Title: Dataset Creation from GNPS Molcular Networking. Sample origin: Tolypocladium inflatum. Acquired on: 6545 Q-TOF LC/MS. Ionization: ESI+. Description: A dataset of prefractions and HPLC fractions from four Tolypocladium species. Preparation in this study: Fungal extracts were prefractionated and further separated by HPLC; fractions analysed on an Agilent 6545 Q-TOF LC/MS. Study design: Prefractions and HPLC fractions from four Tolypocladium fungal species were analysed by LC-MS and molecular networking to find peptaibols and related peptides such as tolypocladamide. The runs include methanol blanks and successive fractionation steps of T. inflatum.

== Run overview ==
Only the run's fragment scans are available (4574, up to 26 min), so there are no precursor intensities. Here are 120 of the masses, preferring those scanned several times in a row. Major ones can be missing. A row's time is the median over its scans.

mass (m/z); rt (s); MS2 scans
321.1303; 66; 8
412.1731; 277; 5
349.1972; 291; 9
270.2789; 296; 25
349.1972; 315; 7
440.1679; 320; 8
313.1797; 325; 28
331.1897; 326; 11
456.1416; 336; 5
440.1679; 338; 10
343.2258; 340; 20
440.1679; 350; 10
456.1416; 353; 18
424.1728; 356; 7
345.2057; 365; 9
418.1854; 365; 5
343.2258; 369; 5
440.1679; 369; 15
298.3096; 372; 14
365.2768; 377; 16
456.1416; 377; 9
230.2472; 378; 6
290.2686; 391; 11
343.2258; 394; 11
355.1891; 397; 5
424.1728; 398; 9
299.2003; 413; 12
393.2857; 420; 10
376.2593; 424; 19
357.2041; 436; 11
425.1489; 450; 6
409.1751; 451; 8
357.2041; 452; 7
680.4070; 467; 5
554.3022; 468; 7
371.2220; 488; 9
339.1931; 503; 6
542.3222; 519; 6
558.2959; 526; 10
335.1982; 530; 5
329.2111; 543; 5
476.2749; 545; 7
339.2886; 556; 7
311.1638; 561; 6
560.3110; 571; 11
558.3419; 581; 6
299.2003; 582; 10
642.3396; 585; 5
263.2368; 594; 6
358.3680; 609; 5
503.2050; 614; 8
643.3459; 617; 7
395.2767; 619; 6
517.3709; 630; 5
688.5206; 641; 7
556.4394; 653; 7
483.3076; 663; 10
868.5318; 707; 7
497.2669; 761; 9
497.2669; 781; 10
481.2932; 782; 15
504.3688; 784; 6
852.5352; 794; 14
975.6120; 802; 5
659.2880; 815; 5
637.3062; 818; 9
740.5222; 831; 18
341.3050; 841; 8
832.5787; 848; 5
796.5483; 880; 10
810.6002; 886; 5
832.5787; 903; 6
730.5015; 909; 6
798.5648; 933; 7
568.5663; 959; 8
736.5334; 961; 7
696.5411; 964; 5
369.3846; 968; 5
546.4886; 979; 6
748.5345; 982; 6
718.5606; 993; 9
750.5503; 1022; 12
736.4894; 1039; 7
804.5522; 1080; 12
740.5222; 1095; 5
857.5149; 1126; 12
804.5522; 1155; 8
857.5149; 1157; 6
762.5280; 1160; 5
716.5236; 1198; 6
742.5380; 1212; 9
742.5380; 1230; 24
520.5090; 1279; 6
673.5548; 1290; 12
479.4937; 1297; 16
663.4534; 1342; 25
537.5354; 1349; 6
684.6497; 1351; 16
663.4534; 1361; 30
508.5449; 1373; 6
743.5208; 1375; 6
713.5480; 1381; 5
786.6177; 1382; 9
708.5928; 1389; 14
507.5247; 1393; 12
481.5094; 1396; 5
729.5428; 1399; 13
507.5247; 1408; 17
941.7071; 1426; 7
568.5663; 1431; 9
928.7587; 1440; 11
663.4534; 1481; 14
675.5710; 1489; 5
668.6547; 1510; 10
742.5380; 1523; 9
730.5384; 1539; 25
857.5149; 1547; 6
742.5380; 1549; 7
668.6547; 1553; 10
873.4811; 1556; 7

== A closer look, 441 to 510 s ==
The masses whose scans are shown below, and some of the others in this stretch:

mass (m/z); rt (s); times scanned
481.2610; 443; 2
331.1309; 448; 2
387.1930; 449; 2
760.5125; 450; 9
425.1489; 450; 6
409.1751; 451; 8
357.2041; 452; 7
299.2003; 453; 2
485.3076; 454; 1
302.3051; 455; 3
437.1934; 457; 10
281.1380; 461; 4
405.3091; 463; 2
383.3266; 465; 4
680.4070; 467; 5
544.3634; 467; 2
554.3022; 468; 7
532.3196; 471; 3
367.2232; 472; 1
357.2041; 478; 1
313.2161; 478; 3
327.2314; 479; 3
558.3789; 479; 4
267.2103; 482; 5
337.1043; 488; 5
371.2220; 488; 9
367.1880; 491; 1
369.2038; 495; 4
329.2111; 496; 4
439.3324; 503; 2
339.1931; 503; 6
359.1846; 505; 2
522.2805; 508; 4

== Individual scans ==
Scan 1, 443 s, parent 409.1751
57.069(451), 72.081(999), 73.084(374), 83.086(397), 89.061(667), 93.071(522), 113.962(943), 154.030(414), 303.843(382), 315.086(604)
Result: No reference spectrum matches. No confident formula. By mass alone: 83.086 C6H11+.

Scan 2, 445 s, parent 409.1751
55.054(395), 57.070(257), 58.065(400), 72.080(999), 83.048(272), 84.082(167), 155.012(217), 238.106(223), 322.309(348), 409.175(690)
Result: Best ion formula, uncertain: C21H26N2NaO5+. Another ion of the same compound would help confirm this.
Peak assignments: m/z 409.175 C21H26N2NaO5+ (precursor); m/z 238.106 C10H17NNaO4+; m/z 83.048 C5H7O+; m/z 72.080 C4H10N+; m/z 58.065 C3H8N+; m/z 57.070 C4H9+; m/z 55.054 C4H7+

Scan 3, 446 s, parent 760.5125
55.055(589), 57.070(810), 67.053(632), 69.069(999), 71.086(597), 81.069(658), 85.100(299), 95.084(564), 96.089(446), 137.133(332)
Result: Likely formula C40H71O10P ([M+NH4]+, ion C40H75NO10P+). Class: Glycerophospholipids.
Peak assignments: m/z 137.133 C10H17+; m/z 81.069 C6H9+; m/z 71.086 C5H11+; m/z 69.069 C5H9+; m/z 67.053 C5H7+; m/z 57.070 C4H9+

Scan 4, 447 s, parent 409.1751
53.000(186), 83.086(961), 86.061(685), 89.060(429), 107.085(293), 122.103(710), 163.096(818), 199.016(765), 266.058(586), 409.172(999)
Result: Best ion formula, uncertain: C21H26N2NaO5+. Another ion of the same compound would help confirm this.

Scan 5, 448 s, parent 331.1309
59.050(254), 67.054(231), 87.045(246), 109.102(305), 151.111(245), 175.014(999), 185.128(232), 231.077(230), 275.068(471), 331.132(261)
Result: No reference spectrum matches. No confident formula. Losses from the precursor: C4H8 to 275.068.

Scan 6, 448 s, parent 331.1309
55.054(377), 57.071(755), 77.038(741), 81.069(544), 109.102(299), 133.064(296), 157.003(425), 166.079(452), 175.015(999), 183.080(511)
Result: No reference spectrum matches. No confident formula. By mass alone: 77.038 C6H5+, 55.054 C4H7+.

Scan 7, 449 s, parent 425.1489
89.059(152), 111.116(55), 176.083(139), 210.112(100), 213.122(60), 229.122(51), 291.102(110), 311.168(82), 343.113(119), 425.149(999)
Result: Best ion formula, uncertain: C19H31KO6P+. Another ion of the same compound would help confirm this.

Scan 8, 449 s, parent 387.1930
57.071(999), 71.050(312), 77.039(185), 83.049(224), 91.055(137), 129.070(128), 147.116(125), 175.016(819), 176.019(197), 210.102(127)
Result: Likely formula C19H31O6P ([M+H]+, ion C19H32O6P+).
Peak assignments: m/z 175.016 C6H8O4P+; m/z 147.116 C11H15+; m/z 129.070 C10H9+; m/z 91.055 C7H7+; m/z 83.049 C5H7O+; m/z 77.039 C6H5+; m/z 71.050 C4H7O+; m/z 57.071 C4H9+
Ranked candidates for C19H31O6P [M+H]+: CC(C)(C)c1ccc(OP2(=O)OCC(CO)(CO)CO2)c(C(C)(C)C)c1 (in silico) (0.17); other (0.83)

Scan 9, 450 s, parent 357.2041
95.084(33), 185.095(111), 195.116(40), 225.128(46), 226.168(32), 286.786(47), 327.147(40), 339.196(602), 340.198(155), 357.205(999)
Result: Best ion formula, uncertain: C20H30NaO4+. A better scan would help confirm this.

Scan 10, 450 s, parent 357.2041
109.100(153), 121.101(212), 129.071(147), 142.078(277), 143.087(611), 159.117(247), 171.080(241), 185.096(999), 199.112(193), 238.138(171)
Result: Likely formula C20H30O4 ([M+Na]+, ion C20H30NaO4+). A better scan would help confirm this.
Peak assignments: m/z 199.112 C14H15O+; m/z 185.096 C13H13O+; m/z 171.080 C12H11O+; m/z 159.117 C12H15+; m/z 142.078 C11H10+•; m/z 129.071 C10H9+; m/z 121.101 C9H13+; m/z 109.100 C8H13+

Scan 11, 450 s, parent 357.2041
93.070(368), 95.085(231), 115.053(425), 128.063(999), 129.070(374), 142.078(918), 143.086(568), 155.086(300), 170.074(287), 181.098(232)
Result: Best ion formula, uncertain: C20H30NaO4+.
Peak assignments: m/z 155.086 C12H11+; m/z 143.086 C11H11+; m/z 142.078 C11H10+•; m/z 129.070 C10H9+; m/z 128.063 C10H8+•; m/z 93.070 C7H9+

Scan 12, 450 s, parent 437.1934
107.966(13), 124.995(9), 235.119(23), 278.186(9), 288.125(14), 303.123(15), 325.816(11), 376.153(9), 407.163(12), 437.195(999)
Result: Best ion formula, uncertain: C24H30NaO6+. A better scan would help confirm this.

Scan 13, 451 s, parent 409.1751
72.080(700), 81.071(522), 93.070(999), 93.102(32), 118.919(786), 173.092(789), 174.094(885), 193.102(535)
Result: Appears at about the same time as scan 8, and together they fit one molecule, C19H31O6P, as [M+H]+ there and [M+Na]+ here. From this scan alone: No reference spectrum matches. No confident formula. By mass alone: 173.092 C7H13N2O3+, 93.070 C7H9+, 72.080 C4H10N+.

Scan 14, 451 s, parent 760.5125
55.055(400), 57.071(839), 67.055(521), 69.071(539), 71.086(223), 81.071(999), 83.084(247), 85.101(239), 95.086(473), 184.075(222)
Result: Likely formula C40H74NO10P ([M+H]+, ion C40H75NO10P+). Class: Glycerophospholipids. A better scan would help confirm this.
Peak assignments: m/z 95.086 C7H11+; m/z 85.101 C6H13+; m/z 81.071 C6H9+; m/z 71.086 C5H11+; m/z 69.071 C5H9+; m/z 67.055 C5H7+; m/z 57.071 C4H9+; m/z 55.055 C4H7+

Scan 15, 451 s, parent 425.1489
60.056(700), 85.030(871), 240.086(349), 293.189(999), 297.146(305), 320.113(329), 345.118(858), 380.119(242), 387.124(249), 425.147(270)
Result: Comes out with scan 8, and together they fit one molecule, C19H31O6P, as [M+H]+ there and [M+K]+ here. So this ion is probably C19H31KO6P+.

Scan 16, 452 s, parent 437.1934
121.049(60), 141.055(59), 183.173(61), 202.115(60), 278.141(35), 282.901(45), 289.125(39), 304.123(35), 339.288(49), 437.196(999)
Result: Best ion formula, uncertain: C24H30NaO6+. A better scan would help confirm this.

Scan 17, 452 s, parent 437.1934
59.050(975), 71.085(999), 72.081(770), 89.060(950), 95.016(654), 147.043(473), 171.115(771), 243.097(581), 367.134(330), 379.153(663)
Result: Best ion formula, uncertain: C24H30NaO6+. A better scan would help confirm this.

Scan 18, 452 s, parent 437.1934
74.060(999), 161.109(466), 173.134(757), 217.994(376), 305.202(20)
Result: Best ion formula, uncertain: C24H30NaO6+. A better scan would help confirm this. Some main peaks are unassigned, so the spectrum may be mixed.

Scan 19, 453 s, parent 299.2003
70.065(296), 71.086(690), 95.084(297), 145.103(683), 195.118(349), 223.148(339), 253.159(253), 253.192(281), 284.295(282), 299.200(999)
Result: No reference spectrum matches. No confident formula. Losses from the precursor: C2H6O to 253.159. By mass alone: 70.065 C4H8N+. Often a marker: 70.065 (proline immonium); isomers are possible.

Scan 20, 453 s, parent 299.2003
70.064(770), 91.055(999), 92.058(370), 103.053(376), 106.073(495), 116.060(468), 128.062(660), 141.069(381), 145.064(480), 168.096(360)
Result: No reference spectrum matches. No confident formula. By mass alone: 91.055 C7H7+. Often a marker: 91.055 (benzyl or tropylium); isomers are possible.

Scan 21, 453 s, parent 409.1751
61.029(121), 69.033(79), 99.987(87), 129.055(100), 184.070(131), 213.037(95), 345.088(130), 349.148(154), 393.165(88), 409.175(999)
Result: Comes out with scan 8, and the two masses fit one molecule, C19H31O6P, as [M+H]+ there and [M+Na]+ here. Without that clue: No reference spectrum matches. No confident formula. By mass alone: 129.055 C6H9O3+, 61.029 C2H5O2+.

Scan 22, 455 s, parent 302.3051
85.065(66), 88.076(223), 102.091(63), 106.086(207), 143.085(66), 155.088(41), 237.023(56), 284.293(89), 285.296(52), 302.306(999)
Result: The ion is C18H40NO2+.
Peak assignments: m/z 302.306 C18H40NO2+ (precursor); m/z 106.086 C4H12NO2+; m/z 102.091 C5H12NO+; m/z 88.076 C4H10NO+; m/z 85.065 C5H9O+

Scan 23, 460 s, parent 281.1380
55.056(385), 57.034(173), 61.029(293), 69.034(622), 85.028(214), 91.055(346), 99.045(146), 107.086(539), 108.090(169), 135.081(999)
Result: The ion is C15H21O5+. A better scan would help confirm this.
Peak assignments: m/z 135.081 C9H11O+; m/z 107.086 C8H11+; m/z 91.055 C7H7+; m/z 85.028 C4H5O2+; m/z 69.034 C4H5O+; m/z 61.029 C2H5O2+; m/z 57.034 C3H5O+
Ranked candidates for C15H20O5 [M+H]+: CC1(C)OC2COC(OCc3ccccc3)C(O)C2O1 (0.13); CC1(C)OC2OC(CO)C(OCc3ccccc3)C2O1 (0.03); other (0.84)

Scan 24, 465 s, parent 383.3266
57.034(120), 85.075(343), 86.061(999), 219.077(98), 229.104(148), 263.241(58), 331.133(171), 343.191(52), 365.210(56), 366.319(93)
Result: Tentatively the lipid FA 18:2 amide of gamma-aminobutyric acid (C22H39NO3, [M+NH4]+). A better scan would help confirm this.
Peak assignments: m/z 86.061 C4H8NO+; m/z 85.075 C4H9N2+; m/z 57.034 C3H5O+

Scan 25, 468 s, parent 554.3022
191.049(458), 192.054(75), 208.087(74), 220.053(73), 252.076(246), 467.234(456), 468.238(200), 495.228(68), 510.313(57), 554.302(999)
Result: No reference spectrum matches. No confident formula. Losses from the precursor: CO2 to 510.313, C3H9N to 495.228.

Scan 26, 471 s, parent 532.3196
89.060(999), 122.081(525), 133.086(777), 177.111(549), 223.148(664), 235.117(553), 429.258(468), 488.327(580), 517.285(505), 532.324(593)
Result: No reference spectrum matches. No confident formula. By mass alone: 133.086 C6H13O3+, 122.081 C4H12NO3+, 89.060 C4H9O2+. Often a marker: 133.086 (polyethylene glycol unit), 89.060 (polyethylene glycol unit); isomers are possible.

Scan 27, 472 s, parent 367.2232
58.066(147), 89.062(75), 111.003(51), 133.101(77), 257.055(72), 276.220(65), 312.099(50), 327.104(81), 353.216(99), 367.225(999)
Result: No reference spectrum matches. No confident formula. By mass alone: 133.101 C10H13+, 58.066 C3H8N+.

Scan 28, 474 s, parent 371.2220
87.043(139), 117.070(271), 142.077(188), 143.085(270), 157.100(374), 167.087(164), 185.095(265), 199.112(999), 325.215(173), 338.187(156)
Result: The ion is C23H31O4+.
Peak assignments: m/z 199.112 C14H15O+; m/z 143.085 C11H11+; m/z 117.070 C9H9+; m/z 87.043 C4H7O2+

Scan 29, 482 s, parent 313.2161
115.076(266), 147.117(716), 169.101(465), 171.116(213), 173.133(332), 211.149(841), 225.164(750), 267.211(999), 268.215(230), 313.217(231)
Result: The ion is C21H29O2+. Class: Prenol lipids.
Peak assignments: m/z 313.217 C21H29O2+ (precursor); m/z 267.211 C20H27+; m/z 225.164 C17H21+; m/z 211.149 C16H19+; m/z 173.133 C13H17+; m/z 171.116 C13H15+; m/z 169.101 C13H13+; m/z 147.117 C11H15+; m/z 115.076 C6H11O2+

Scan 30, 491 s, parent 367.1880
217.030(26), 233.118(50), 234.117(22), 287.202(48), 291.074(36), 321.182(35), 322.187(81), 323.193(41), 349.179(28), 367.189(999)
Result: Best ion formula, uncertain: C21H28NaO4+.

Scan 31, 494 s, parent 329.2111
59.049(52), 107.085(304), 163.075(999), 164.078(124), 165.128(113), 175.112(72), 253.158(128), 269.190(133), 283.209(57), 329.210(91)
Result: The ion is C21H29O3+.
Peak assignments: m/z 329.210 C21H29O3+ (precursor); m/z 269.190 C19H25O+; m/z 253.158 C18H21O+; m/z 175.112 C12H15O+; m/z 165.128 C11H17O+; m/z 163.075 C10H11O2+; m/z 107.085 C8H11+; m/z 59.049 C3H7O+

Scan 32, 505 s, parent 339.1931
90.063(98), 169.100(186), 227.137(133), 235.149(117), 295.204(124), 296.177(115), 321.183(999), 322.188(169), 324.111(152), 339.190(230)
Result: Likely formula C20H28O3 ([M+Na]+, ion C20H28NaO3+). Class: Prenol lipids.
Peak assignments: m/z 339.190 C20H28NaO3+ (precursor); m/z 321.183 C20H26NaO2+; m/z 295.204 C19H28NaO+; m/z 235.149 C18H19+
Ranked candidates for C20H28O3 [M+Na]+: CC(C)(O)c1ccc2c(c1)CCC1C(C)(C(=O)O)CCCC21C (0.07); CC(C)c1ccc2c(c1)C(O)CC1C(C)(C(=O)O)CCCC21C (0.04); other (0.89)

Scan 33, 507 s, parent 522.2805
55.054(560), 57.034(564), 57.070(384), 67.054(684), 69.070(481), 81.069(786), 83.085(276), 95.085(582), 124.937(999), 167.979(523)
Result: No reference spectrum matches. No confident formula. By mass alone: 83.085 C6H11+, 69.070 C5H9+, 67.054 C5H7+, 57.070 C4H9+, 57.034 C3H5O+, 55.054 C4H7+.

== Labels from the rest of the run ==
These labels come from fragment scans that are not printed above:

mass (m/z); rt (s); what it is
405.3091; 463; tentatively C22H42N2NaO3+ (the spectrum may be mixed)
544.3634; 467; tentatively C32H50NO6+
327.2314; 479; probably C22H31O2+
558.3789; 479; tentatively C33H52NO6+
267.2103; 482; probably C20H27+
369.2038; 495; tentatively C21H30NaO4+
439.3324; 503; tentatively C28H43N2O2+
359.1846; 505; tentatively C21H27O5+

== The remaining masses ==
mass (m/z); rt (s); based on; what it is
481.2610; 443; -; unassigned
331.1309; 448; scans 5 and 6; unassigned
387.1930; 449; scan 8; probably C19H31O6P [M+H]+
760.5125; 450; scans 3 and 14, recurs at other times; probably C40H71O10P [M+NH4]+ (perhaps background, or a peak's tail)
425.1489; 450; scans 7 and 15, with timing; probably [M+K]+ of the molecule that gives 387.1930 (C19H31O6P)
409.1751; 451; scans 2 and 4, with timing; tentatively C21H26N2NaO5+, though it may just be [M+Na]+ of the molecule that gives 387.1930 (C19H31O6P)
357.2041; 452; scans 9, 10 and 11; probably C20H30O4 [M+Na]+
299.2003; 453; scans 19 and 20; unassigned
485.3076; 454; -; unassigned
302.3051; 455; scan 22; C18H40NO2+
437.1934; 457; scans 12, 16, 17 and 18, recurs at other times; tentatively C24H30NaO6+ (perhaps background, or a peak's tail)
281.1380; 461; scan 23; probably C15H21O5+
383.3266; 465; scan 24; tentatively FA 18:2 amide of gamma-aminobutyric acid, C22H39NO3 [M+NH4]+
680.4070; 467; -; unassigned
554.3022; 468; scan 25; unassigned
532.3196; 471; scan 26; unassigned
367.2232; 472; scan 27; unassigned
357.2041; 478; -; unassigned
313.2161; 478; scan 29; C21H29O2+
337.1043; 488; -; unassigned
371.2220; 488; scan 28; C23H31O4+
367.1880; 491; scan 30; tentatively C21H28NaO4+
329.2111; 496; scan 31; C21H29O3+
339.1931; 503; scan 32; probably C20H28O3 [M+Na]+
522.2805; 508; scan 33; unassigned

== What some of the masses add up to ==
- At 449 s, 2 masses probably come from one molecule, C19H31O6P: 387.1930 [M+H]+ and 425.1489 [M+K]+.